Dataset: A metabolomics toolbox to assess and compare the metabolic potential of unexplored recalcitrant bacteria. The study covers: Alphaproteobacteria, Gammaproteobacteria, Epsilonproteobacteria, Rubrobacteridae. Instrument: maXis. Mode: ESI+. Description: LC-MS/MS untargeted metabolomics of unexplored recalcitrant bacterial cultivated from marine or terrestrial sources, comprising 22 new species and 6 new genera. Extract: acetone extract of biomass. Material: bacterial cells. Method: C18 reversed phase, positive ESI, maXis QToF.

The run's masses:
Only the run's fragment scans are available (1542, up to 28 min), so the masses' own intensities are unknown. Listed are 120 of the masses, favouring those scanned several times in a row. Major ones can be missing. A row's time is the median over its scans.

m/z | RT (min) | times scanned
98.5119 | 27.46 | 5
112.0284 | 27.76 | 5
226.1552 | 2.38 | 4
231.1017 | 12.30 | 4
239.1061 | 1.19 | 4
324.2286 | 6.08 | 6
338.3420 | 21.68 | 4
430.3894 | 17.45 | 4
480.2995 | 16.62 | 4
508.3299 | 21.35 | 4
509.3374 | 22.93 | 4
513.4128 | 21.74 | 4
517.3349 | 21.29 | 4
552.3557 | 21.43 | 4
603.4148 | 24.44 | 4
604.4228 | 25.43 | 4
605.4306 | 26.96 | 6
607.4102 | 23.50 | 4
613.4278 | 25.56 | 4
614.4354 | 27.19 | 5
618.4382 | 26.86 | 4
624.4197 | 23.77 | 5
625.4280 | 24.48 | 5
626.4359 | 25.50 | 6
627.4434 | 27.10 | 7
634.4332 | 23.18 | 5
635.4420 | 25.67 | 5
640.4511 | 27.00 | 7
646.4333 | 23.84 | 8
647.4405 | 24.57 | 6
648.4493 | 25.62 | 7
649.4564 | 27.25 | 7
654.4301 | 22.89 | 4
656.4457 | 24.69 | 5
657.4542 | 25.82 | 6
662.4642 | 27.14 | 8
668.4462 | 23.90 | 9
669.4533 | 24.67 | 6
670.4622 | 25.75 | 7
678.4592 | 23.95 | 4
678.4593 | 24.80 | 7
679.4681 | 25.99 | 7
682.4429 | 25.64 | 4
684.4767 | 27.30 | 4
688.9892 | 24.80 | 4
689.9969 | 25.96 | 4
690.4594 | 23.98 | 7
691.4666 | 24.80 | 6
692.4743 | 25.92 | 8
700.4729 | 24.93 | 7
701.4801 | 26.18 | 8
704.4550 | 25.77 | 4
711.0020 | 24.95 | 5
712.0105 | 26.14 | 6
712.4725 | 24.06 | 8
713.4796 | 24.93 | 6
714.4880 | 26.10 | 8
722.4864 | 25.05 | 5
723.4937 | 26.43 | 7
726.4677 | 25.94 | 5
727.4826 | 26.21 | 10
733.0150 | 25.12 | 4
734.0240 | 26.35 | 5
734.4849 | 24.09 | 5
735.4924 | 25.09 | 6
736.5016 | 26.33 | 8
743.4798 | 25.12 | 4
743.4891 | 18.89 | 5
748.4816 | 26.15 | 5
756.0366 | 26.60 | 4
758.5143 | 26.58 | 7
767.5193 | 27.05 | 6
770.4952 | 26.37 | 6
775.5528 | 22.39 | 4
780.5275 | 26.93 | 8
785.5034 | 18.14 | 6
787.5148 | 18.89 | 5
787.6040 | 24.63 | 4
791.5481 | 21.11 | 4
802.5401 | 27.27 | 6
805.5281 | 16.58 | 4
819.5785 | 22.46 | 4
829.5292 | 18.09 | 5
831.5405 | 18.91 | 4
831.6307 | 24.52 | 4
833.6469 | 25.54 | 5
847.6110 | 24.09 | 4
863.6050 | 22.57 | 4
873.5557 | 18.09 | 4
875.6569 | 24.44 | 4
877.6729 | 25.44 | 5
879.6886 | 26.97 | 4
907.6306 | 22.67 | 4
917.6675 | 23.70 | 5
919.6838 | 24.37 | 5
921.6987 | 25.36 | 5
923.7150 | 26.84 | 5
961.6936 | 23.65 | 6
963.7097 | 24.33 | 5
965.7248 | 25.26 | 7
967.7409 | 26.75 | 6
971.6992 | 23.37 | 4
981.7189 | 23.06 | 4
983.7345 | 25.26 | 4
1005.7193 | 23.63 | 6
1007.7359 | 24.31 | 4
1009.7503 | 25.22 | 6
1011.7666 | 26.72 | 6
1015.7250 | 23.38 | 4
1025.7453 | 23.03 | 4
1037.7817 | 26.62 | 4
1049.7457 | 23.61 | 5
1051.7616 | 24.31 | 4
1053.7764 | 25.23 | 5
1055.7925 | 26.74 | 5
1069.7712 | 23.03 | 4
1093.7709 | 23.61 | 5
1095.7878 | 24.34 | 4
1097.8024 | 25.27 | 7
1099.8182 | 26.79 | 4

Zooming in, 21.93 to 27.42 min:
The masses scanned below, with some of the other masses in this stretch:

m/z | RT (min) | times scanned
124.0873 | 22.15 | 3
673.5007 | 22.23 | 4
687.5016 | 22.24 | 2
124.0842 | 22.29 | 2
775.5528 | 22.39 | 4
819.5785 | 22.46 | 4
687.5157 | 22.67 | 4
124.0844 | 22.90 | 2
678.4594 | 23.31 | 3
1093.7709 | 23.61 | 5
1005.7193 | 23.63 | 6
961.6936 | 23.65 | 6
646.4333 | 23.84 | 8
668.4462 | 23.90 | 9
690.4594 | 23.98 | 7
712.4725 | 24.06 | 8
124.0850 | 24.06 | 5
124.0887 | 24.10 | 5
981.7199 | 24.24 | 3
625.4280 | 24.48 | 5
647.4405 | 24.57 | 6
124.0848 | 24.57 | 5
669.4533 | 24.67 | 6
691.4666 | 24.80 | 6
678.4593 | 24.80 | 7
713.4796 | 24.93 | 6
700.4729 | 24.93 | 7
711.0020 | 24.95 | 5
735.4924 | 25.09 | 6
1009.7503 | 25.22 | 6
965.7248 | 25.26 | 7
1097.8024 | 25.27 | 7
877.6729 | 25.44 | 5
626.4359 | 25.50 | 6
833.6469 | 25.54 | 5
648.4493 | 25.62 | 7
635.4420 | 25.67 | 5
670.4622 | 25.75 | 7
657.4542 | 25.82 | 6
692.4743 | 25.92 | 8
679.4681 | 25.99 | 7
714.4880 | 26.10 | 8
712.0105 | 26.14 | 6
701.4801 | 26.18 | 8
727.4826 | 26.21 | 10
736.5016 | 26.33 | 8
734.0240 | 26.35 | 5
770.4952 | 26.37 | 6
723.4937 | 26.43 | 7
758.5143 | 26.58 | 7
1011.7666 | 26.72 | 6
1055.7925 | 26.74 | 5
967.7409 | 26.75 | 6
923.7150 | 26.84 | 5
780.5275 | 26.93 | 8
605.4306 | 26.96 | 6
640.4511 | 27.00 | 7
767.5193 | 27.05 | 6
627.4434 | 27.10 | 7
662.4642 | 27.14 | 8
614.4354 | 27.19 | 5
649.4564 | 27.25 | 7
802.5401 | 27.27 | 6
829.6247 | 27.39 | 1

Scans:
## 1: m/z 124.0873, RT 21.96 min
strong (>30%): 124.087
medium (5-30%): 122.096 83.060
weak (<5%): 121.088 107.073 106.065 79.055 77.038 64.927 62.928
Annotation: Tentative composition C6H10N3+.

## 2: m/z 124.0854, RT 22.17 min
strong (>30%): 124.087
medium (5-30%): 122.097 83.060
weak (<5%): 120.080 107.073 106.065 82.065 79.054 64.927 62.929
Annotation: By mass alone: 83.060 C4H7N2+, 82.065 C5H8N+, 79.054 C6H7+.

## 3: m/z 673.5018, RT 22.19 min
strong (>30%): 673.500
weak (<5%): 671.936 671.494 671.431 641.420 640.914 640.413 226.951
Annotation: Tentative composition C39H70NaO7+. This scan alone may not settle the call.

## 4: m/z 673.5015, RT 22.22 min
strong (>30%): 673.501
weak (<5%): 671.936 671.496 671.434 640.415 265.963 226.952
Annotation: Tentative composition C39H70NaO7+. This scan alone may not settle the call.

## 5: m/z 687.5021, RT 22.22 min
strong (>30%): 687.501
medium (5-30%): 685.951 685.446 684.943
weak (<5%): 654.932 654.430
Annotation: Reads as inorganic or metal-containing ion. Estimated probability 0.80.

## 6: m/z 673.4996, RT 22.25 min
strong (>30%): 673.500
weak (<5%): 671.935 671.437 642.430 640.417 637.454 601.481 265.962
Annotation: Tentative composition C39H70NaO7+. This scan alone may not settle the call.

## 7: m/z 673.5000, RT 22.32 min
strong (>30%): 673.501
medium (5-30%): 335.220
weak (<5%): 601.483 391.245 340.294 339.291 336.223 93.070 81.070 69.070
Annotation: C39H70NaO7+; most likely C39H70O7 as [M+Na]+. No structure assigned. Estimated probability 0.76.

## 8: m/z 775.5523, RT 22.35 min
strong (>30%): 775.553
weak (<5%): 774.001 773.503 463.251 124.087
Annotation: C40H80NaO12+; most likely C40H80O12 as [M+Na]+. No structure assigned. This ion alone may not settle the call. Estimated probability 0.72.

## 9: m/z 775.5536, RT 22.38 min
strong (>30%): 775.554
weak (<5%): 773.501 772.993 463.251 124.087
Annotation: C40H80NaO12+; most likely C40H80O12 as [M+Na]+. No structure assigned. This ion alone may not settle the call. Estimated probability 0.72.

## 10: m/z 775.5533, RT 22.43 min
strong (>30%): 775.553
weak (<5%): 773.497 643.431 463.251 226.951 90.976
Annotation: Tentative composition C40H80NaO12+. This ion alone may not settle the call.

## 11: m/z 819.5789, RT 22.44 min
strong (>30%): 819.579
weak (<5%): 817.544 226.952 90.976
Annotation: Tentative composition C42H84NaO13+. This ion alone may not settle the call.

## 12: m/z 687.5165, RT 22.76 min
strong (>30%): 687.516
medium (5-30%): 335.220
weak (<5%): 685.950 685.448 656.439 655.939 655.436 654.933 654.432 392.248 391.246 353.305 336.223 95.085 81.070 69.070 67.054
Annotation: By mass alone: 95.085 C7H11+, 81.070 C6H9+, 69.070 C5H9+, 67.054 C5H7+.

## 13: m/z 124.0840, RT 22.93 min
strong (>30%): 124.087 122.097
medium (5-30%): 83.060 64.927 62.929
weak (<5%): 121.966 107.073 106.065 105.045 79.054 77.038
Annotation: Not annotated.

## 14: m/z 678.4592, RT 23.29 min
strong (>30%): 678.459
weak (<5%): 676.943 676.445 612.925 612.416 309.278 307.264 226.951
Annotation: Tentative composition C39H60N5O5+. This scan alone may not settle the call.

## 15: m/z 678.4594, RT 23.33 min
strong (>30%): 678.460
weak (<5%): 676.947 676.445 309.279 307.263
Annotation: Tentative composition C39H60N5O5+. This scan alone may not settle the call.

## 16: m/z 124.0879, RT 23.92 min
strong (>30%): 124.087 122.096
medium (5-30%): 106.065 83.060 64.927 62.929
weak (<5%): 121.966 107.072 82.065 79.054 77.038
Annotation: Tentative composition C6H10N3+.

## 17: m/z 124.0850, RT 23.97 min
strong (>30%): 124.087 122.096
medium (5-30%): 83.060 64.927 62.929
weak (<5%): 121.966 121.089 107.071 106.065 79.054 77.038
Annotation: By mass alone: 83.060 C4H7N2+, 79.054 C6H7+.

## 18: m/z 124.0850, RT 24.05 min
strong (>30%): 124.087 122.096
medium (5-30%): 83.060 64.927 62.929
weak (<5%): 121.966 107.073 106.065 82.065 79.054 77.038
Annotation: By mass alone: 83.060 C4H7N2+, 79.054 C6H7+.

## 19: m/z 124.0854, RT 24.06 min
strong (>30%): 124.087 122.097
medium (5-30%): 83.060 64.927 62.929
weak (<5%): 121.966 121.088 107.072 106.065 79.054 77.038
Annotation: By mass alone: 83.060 C4H7N2+, 79.054 C6H7+, 77.038 C6H5+.

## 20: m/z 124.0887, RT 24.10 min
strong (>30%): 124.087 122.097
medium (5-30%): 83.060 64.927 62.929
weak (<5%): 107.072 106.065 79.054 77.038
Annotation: By mass alone: 79.054 C6H7+, 77.038 C6H5+.

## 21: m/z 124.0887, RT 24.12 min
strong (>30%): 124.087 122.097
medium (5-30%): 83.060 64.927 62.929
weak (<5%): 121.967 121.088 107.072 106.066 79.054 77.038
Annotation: By mass alone: 83.060 C4H7N2+, 79.054 C6H7+.

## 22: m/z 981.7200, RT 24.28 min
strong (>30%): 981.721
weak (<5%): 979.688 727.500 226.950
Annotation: Tentative composition C54H102NaO13+. This ion alone may not settle the call.

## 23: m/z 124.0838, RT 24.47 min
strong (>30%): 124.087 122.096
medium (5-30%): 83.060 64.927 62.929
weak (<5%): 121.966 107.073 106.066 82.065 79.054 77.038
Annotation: No confident match or formula.

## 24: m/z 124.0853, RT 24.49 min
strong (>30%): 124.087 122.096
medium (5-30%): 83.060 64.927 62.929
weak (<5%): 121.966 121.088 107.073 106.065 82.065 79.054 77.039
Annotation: By mass alone: 83.060 C4H7N2+, 79.054 C6H7+, 77.039 C6H5+.

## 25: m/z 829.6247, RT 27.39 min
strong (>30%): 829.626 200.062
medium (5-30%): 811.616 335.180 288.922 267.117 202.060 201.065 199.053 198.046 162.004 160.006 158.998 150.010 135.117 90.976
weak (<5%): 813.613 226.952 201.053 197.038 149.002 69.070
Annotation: By mass alone: 135.117 C10H15+, 69.070 C5H9+.

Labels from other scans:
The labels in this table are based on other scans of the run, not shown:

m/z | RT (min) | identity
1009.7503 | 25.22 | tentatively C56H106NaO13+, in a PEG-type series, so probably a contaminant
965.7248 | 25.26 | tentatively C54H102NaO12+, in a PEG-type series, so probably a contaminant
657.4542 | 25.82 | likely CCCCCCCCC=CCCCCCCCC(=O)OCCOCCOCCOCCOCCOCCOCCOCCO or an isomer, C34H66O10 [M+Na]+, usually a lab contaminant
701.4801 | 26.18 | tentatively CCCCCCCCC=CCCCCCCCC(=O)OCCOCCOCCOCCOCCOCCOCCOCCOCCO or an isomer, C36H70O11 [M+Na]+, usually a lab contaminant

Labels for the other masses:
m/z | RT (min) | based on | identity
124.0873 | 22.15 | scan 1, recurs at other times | tentatively C6H10N3+ (perhaps background, or a peak's tail)
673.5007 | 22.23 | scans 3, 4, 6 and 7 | probably C39H70O7 [M+Na]+
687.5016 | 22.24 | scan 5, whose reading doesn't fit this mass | probably an ethoxylated polymer, one of a series 44.026 Da apart in neutral mass
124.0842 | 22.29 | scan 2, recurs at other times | unassigned (perhaps background, or a peak's tail)
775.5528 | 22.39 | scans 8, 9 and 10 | probably C40H80O12 [M+Na]+, in a PEG-type series, so probably a contaminant
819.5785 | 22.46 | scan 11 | tentatively C42H84NaO13+, in a PEG-type series, so probably a contaminant
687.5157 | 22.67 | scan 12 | unassigned
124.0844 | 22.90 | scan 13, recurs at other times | unassigned (perhaps background, or a peak's tail)
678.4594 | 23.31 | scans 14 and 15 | tentatively C39H60N5O5+
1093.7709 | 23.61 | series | probably an ethoxylated polymer, one of a series 44.026 Da apart in neutral mass
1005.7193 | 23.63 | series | probably an ethoxylated polymer, one of a series 44.026 Da apart in neutral mass
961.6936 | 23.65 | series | probably an ethoxylated polymer, one of a series 44.026 Da apart in neutral mass
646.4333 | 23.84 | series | probably an ethoxylated polymer, one of a series 44.026 Da apart in neutral mass
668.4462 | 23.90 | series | probably an ethoxylated polymer, one of a series 44.026 Da apart in neutral mass
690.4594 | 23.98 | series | probably an ethoxylated polymer, one of a series 44.026 Da apart in neutral mass
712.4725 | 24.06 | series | probably an ethoxylated polymer, one of a series 44.026 Da apart in neutral mass
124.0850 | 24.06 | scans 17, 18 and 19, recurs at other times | unassigned (perhaps background, or a peak's tail)
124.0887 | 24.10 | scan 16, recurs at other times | tentatively C6H10N3+ (perhaps background, or a peak's tail)
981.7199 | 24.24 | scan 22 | tentatively C54H102NaO13+
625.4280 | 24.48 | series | probably an ethoxylated polymer, one of a series 44.026 Da apart in neutral mass
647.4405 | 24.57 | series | probably an ethoxylated polymer, one of a series 44.026 Da apart in neutral mass
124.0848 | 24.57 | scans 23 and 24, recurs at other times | unassigned (perhaps background, or a peak's tail)
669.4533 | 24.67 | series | probably an ethoxylated polymer, one of a series 44.026 Da apart in neutral mass
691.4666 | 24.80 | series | probably an ethoxylated polymer, one of a series 44.026 Da apart in neutral mass
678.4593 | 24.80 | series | probably an ethoxylated polymer, one of a series 44.026 Da apart in neutral mass
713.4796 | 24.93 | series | probably an ethoxylated polymer, one of a series 44.026 Da apart in neutral mass
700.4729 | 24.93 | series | probably an ethoxylated polymer, one of a series 44.026 Da apart in neutral mass
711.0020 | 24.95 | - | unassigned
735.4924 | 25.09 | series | probably an ethoxylated polymer, one of a series 44.026 Da apart in neutral mass
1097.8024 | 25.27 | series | probably an ethoxylated polymer, one of a series 44.026 Da apart in neutral mass
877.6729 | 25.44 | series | probably an ethoxylated polymer, one of a series 44.026 Da apart in neutral mass
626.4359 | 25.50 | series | probably an ethoxylated polymer, one of a series 44.026 Da apart in neutral mass
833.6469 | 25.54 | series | probably an ethoxylated polymer, one of a series 44.026 Da apart in neutral mass
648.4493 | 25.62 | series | probably an ethoxylated polymer, one of a series 44.026 Da apart in neutral mass
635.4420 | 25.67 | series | probably an ethoxylated polymer, one of a series 44.026 Da apart in neutral mass
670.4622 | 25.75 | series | probably an ethoxylated polymer, one of a series 44.026 Da apart in neutral mass
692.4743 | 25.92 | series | probably an ethoxylated polymer, one of a series 44.026 Da apart in neutral mass
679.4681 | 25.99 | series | probably an ethoxylated polymer, one of a series 44.026 Da apart in neutral mass
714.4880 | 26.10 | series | probably an ethoxylated polymer, one of a series 44.026 Da apart in neutral mass
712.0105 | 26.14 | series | probably an ethoxylated polymer, one of a series 44.026 Da apart in neutral mass
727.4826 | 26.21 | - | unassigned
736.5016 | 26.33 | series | probably an ethoxylated polymer, one of a series 44.026 Da apart in neutral mass
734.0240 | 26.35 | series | probably an ethoxylated polymer, one of a series 44.026 Da apart in neutral mass
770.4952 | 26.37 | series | probably an ethoxylated polymer, one of a series 44.026 Da apart in neutral mass
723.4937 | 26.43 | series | probably an ethoxylated polymer, one of a series 44.026 Da apart in neutral mass
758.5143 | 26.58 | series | probably an ethoxylated polymer, one of a series 44.026 Da apart in neutral mass
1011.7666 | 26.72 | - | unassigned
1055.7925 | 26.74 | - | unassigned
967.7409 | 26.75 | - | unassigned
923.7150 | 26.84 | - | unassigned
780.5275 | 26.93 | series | probably an ethoxylated polymer, one of a series 44.026 Da apart in neutral mass
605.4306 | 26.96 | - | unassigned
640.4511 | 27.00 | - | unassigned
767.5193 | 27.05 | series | probably an ethoxylated polymer, one of a series 44.026 Da apart in neutral mass
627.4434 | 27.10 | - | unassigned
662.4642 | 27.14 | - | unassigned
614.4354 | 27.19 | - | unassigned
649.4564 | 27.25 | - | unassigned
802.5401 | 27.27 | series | probably an ethoxylated polymer, one of a series 44.026 Da apart in neutral mass
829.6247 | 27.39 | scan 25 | unassigned